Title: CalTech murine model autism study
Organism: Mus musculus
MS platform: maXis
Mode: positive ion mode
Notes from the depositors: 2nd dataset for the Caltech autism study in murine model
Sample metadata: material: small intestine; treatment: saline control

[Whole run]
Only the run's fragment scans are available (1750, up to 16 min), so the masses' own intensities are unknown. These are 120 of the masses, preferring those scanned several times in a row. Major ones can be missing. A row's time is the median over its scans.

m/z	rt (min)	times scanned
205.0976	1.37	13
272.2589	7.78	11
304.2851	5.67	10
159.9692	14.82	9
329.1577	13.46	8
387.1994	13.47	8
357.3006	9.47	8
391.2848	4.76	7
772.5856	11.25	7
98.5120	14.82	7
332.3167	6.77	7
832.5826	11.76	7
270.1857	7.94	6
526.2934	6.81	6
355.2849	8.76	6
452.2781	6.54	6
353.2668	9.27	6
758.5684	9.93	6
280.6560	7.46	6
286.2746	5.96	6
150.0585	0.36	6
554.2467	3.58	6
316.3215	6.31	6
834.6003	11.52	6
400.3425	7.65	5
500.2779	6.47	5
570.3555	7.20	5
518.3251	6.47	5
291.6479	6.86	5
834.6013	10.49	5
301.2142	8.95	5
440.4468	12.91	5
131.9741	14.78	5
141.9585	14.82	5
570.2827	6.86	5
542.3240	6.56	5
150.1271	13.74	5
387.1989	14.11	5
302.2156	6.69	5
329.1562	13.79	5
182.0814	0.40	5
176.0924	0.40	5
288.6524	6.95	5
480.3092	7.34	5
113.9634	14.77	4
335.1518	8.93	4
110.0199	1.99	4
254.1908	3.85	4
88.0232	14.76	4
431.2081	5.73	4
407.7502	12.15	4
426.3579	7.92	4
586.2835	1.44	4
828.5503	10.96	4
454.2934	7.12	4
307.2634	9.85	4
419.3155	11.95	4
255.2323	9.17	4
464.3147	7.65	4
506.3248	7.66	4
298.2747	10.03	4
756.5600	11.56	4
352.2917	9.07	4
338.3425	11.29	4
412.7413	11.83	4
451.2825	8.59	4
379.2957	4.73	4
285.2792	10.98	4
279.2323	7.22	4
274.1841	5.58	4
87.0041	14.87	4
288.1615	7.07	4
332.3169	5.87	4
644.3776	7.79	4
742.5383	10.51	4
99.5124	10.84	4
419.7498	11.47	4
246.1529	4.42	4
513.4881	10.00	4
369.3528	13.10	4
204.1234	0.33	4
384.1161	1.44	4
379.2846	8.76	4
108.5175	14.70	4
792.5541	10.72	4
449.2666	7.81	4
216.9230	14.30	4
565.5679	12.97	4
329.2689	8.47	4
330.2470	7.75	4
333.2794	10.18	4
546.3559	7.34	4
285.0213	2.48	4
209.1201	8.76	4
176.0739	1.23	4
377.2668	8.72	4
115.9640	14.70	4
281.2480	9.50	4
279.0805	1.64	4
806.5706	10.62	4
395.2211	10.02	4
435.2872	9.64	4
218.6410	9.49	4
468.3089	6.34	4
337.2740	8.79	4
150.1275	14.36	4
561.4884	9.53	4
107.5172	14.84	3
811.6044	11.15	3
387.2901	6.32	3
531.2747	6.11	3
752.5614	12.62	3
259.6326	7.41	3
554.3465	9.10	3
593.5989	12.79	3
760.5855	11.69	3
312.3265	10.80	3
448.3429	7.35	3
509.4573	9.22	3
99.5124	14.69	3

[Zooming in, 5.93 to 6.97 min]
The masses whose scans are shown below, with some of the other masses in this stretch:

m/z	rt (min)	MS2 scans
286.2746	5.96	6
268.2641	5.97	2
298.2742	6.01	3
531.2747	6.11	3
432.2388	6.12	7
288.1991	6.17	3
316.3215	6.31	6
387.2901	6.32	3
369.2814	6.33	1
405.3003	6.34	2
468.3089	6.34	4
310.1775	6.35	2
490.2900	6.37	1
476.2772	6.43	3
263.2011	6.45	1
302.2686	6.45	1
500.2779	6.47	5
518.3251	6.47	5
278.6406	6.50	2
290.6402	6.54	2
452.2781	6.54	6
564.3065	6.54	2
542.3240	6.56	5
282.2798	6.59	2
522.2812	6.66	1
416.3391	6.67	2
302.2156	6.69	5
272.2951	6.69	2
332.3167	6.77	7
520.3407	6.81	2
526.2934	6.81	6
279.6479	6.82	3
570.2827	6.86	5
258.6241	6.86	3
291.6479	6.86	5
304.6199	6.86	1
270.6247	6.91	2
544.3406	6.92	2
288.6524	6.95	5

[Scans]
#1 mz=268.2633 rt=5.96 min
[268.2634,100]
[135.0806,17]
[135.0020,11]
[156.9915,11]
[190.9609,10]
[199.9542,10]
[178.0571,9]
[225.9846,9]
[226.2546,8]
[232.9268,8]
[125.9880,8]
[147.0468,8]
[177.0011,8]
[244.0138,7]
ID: Ion formula probably C17H34NO+. This scan alone may not settle the call.

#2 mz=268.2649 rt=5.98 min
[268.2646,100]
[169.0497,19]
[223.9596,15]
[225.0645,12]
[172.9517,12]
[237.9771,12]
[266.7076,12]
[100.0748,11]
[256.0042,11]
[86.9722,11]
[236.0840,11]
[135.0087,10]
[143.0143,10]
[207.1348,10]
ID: Ion formula probably C17H34NO+. This scan alone may not settle the call. Much of the strong signal is not assigned to this ion.

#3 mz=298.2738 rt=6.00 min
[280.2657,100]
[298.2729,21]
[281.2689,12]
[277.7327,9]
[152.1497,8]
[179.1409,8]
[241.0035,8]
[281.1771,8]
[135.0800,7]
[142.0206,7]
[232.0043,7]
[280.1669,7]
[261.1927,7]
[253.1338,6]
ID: Ion formula probably C18H36NO2+.

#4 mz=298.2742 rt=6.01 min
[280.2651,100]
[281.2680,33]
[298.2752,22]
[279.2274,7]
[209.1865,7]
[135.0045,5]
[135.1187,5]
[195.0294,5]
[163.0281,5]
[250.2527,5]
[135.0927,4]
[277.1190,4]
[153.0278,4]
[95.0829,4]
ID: Composition C18H36NO2+; not identified further. This scan alone may not settle the call.

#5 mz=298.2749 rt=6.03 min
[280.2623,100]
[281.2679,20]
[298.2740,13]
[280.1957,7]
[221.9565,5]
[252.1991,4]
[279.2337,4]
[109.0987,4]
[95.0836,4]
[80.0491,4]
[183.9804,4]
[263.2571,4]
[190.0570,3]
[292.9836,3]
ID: Ion C18H36NO2+, likely [M+H]+ of C18H35NO2; structure open. This scan alone may not settle the call.
Peaks: 280.2623 = C18H34NO+ loss of H2O; 298.2740 = C18H36NO2+ precursor

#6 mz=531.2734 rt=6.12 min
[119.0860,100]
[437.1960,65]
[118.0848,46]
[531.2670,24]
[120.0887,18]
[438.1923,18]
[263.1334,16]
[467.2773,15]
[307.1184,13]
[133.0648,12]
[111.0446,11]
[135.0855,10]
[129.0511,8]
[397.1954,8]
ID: Low-mass fragments fit 119.0860 C9H11+, 111.0446 C6H7O2+.

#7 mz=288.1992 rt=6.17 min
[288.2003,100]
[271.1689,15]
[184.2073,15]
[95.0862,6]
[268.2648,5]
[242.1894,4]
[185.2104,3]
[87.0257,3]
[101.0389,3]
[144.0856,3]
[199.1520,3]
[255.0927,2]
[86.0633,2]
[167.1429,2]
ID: Ion formula probably C15H30NO2S+.

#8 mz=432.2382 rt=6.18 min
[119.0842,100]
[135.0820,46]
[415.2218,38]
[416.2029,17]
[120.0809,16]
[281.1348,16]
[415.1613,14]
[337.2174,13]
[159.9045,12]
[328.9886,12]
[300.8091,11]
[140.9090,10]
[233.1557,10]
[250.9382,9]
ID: Ion formula probably C24H34NO6+. Much of the strong signal is not assigned to this ion.

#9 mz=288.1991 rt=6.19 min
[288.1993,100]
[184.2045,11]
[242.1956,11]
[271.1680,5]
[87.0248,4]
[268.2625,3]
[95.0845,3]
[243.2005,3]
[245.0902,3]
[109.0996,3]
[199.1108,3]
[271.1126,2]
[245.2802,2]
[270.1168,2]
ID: Ion formula probably C15H30NO2S+.

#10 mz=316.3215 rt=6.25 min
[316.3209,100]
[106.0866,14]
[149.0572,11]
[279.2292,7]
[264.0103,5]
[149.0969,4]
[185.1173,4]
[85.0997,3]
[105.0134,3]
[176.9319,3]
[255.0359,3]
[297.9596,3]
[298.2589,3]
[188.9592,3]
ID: Ion formula probably C19H42NO2+.

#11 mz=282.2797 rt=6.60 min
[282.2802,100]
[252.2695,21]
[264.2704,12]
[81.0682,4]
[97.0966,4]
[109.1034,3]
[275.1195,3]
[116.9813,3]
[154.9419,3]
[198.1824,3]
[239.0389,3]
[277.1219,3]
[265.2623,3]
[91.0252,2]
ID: Composition C18H36NO+; not identified further.

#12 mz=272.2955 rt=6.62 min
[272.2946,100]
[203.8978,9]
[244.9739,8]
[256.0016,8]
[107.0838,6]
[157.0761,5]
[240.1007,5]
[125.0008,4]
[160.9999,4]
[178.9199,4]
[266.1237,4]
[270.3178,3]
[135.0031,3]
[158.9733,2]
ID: Ion formula probably C17H38NO+. This scan alone may not settle the call.

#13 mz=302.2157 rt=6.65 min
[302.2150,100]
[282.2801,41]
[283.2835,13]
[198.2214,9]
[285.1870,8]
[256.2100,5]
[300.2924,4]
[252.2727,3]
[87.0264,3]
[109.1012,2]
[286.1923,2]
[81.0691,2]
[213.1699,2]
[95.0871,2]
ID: Ion formula probably C16H32NO2S+.

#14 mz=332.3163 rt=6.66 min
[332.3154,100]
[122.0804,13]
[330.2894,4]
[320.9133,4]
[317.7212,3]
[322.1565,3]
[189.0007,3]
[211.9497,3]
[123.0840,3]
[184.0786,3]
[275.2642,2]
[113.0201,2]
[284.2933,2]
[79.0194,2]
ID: Ion formula probably C19H42NO3+.

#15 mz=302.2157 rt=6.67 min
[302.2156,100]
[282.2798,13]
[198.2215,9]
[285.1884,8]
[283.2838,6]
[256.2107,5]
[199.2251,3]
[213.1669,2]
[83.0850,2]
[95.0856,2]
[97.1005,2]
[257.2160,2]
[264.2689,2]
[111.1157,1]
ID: Ion formula probably C16H32NO2S+. This scan alone may not settle the call.

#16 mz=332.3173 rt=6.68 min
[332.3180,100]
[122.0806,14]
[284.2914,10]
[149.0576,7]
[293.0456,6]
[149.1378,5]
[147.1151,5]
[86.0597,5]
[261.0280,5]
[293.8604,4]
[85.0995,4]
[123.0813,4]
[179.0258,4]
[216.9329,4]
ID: Low-mass fragments fit 122.0806 C4H12NO3+, 86.0597 C4H8NO+.

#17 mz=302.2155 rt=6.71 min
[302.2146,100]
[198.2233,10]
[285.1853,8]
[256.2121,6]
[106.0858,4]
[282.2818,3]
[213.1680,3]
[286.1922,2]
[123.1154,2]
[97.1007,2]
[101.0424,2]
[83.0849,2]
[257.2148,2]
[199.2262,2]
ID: Ion formula probably C16H32NO2S+. This scan alone may not settle the call.

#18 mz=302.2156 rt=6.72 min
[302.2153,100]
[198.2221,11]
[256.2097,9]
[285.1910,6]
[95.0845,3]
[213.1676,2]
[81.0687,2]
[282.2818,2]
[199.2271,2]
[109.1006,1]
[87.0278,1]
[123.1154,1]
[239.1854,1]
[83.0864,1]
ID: Ion formula probably C16H32NO2S+. This scan alone may not settle the call.
Peaks: 83.0864 = C6H11+; 95.0845 = C7H11+; 109.1006 = C8H13+ loss of C8H19NO2S; 198.2221 = C13H28N+ loss of C3H4O2S; 213.1676 = C13H25S+ loss of C3H7NO2; 256.2097 = C15H30NS+ loss of CH2O2; 302.2153 = C16H32NO2S+ precursor

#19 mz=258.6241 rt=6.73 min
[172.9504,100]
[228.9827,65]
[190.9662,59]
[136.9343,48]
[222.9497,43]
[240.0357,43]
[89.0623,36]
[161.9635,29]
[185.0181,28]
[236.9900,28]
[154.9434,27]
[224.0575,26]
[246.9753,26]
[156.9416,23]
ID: Reads as inorganic or metal-containing ion. This scan alone may not settle the call.

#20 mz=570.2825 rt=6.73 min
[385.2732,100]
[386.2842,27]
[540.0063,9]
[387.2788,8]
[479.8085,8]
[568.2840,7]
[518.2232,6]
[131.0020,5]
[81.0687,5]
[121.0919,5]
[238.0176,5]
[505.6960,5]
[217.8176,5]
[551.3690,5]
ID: Ion formula probably C28H45NO9P+. Class: Glycerophospholipids.
Peaks: 385.2732 = C25H37O3+ loss of C3H8NO6P

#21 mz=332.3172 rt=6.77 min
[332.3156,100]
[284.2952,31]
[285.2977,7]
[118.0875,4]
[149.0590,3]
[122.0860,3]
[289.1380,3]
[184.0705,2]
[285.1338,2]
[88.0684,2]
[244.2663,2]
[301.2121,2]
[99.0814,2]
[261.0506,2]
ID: Ion formula probably C19H42NO3+. This scan alone may not settle the call.
Peaks: 284.2952 = C18H38NO+ loss of CH4O2; 332.3156 = C19H42NO3+ precursor

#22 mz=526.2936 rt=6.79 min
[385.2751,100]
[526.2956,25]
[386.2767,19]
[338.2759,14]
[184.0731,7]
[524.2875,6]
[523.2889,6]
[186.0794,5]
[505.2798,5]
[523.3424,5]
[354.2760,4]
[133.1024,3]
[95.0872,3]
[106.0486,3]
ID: Composition C27H45NO7P+; not identified further. Class: Glycerophospholipids.
Peaks: 184.0731 = C5H15NO4P+; 385.2751 = C25H37O3+ loss of C2H8NO4P; 526.2956 = C27H45NO7P+ precursor

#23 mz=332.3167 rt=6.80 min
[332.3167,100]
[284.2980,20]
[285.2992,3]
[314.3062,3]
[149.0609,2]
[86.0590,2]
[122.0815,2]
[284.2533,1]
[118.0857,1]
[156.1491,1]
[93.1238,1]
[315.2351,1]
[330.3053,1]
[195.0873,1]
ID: Ion formula probably C19H42NO3+. This scan alone may not settle the call.

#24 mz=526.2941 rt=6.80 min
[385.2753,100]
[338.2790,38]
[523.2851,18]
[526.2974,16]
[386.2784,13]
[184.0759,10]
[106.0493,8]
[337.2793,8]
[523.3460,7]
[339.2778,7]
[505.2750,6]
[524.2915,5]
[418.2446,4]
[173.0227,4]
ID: Composition C27H45NO7P+; not identified further. Class: Glycerophospholipids.
Peaks: 106.0493 = C3H8NO3+; 184.0759 = C12H10NO+; 385.2753 = C25H37O3+ loss of C2H8NO4P

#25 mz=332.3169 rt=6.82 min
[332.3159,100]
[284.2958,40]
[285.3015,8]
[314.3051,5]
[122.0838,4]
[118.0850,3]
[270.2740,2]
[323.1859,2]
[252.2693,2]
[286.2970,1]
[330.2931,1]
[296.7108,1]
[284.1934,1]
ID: Ion formula probably C19H42NO3+. This scan alone may not settle the call.
Peaks: 252.2693 = C17H34N+; 284.2958 = C18H38NO+ loss of CH4O2; 314.3051 = C19H40NO2+ loss of H2O; 332.3159 = C19H42NO3+ precursor

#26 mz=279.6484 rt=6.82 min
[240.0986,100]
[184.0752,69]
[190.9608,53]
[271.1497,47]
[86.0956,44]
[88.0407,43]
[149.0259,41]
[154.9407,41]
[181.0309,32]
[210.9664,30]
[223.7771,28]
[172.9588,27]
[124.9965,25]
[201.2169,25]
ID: No confident match or formula.

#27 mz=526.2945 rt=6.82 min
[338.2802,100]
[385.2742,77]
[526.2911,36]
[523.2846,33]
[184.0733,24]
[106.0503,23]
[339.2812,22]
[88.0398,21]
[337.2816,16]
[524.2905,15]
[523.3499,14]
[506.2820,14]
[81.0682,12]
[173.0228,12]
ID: Composition C27H45NO7P+; not identified further.

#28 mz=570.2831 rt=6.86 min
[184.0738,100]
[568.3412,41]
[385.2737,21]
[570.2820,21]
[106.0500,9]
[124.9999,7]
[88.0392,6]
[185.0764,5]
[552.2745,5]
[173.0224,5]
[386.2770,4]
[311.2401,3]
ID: Ion C28H45NO9P+, likely [M+H]+ of C28H44NO9P; structure open. Class: Glycerophospholipids.
Peaks: 88.0392 = C3H6NO2+; 106.0500 = C3H8NO3+; 124.9999 = C2H6O4P+; 184.0738 = C5H15NO4P+; 385.2737 = C25H37O3+ loss of C3H8NO6P; 570.2820 = C28H45NO9P+ precursor

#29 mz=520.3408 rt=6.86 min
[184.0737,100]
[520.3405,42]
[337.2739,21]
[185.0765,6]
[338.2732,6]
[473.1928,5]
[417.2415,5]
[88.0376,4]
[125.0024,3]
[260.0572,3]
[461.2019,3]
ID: Likely the lipid LPC 18:2 (C26H50NO7P, [M+H]+).
Peaks: 184.0737 = C5H15NO4P+; 337.2739 = C21H37O3+ loss of C5H14NO4P; 417.2415 = C21H38O6P+ loss of C5H13NO; 520.3405 = C26H51NO7P+ precursor

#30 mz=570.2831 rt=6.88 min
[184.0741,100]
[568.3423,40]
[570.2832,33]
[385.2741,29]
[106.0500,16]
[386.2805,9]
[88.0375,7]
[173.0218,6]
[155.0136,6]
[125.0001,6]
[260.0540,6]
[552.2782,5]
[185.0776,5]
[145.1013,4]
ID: A weak lead: LPS 22:6, C28H44NO9P, [M+H]+.
Peaks: 106.0500 = C3H8NO3+; 125.0001 = C2H6O4P+; 173.0218 = C3H10O6P+; 184.0741 = C5H15NO4P+; 385.2741 = C25H37O3+ loss of C3H8NO6P; 570.2832 = C28H45NO9P+ precursor

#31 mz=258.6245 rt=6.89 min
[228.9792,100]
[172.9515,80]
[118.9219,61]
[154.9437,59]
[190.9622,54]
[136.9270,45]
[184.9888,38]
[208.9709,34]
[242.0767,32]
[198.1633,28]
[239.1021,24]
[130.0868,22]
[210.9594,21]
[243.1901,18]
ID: Reads as inorganic or metal-containing ion.

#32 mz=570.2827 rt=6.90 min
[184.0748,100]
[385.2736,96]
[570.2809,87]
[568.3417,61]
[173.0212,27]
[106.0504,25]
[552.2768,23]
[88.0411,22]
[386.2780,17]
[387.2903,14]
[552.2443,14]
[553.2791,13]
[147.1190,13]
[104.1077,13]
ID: A weak lead: LPS 22:6, C28H44NO9P, [M+H]+. This scan alone may not settle the call.
Peaks: 104.1077 = C5H14NO+; 106.0504 = C3H8NO3+; 173.0212 = C3H10O6P+; 184.0748 = C12H10NO+; 385.2736 = C25H37O3+ loss of C3H8NO6P; 387.2903 = C25H39O3+ loss of C3H6NO6P; 553.2791 = C28H44NO8P+•; 570.2809 = C28H45NO9P+ precursor

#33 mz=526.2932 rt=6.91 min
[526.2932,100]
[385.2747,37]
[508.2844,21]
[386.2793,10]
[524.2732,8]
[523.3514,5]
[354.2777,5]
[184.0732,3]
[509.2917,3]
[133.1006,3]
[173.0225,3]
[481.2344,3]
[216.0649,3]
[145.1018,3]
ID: Composition C27H45NO7P+; not identified further.

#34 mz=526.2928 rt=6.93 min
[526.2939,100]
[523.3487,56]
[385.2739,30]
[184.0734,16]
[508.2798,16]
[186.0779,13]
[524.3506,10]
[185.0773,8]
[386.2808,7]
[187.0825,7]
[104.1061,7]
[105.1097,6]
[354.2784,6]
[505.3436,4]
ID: Ion formula probably C27H45NO7P+.

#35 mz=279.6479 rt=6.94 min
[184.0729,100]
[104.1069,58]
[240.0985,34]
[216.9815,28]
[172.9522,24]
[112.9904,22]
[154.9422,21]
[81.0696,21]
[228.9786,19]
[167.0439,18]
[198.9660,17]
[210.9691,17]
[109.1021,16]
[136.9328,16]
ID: Not annotated.

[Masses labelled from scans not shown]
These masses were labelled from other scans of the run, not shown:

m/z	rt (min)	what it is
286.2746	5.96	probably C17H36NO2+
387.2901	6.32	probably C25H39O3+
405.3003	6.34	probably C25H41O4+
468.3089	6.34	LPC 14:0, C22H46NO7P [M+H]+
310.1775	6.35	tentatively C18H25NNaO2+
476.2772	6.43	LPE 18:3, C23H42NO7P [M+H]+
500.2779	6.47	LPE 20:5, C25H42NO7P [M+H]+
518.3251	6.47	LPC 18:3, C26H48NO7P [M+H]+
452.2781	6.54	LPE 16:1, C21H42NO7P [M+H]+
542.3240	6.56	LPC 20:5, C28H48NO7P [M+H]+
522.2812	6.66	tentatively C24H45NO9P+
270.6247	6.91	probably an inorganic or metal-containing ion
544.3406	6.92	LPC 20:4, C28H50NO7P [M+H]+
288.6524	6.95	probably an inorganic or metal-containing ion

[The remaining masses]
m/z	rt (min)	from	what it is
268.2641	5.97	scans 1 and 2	tentatively C17H34NO+
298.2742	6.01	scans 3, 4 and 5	probably C18H35NO2 [M+H]+
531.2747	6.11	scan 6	unassigned
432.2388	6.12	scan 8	tentatively C24H34NO6+ (the spectrum may be mixed)
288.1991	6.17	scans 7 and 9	tentatively C15H30NO2S+
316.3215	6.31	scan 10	tentatively C19H42NO2+
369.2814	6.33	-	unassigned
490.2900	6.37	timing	probably [M+Na]+ of the molecule that gives 468.3089 (LPC 14:0)
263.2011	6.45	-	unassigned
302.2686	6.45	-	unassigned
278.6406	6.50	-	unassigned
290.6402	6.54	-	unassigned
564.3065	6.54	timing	probably [M+Na]+ of the molecule that gives 542.3240 (LPC 20:5)
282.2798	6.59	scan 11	probably C18H36NO+
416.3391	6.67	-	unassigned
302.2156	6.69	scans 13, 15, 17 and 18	tentatively C16H32NO2S+
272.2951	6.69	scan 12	tentatively C17H38NO+
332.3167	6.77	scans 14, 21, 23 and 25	tentatively C19H42NO3+
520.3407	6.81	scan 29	likely LPC 18:2, C26H50NO7P [M+H]+
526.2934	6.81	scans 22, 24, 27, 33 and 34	C27H45NO7P+
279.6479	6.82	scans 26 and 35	unassigned
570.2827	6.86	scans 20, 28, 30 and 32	tentatively LPS 22:6, C28H44NO9P [M+H]+
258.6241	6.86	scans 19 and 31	probably an inorganic or metal-containing ion
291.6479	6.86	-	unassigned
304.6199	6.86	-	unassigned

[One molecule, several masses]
- At 6.34 min, 2 masses probably come from one molecule, LPC 14:0 (C22H46NO7P): 468.3089 [M+H]+ and 490.2900 [M+Na]+.
- At 6.56 min, 2 masses probably come from one molecule, LPC 20:5 (C28H48NO7P): 542.3240 [M+H]+ and 564.3065 [M+Na]+.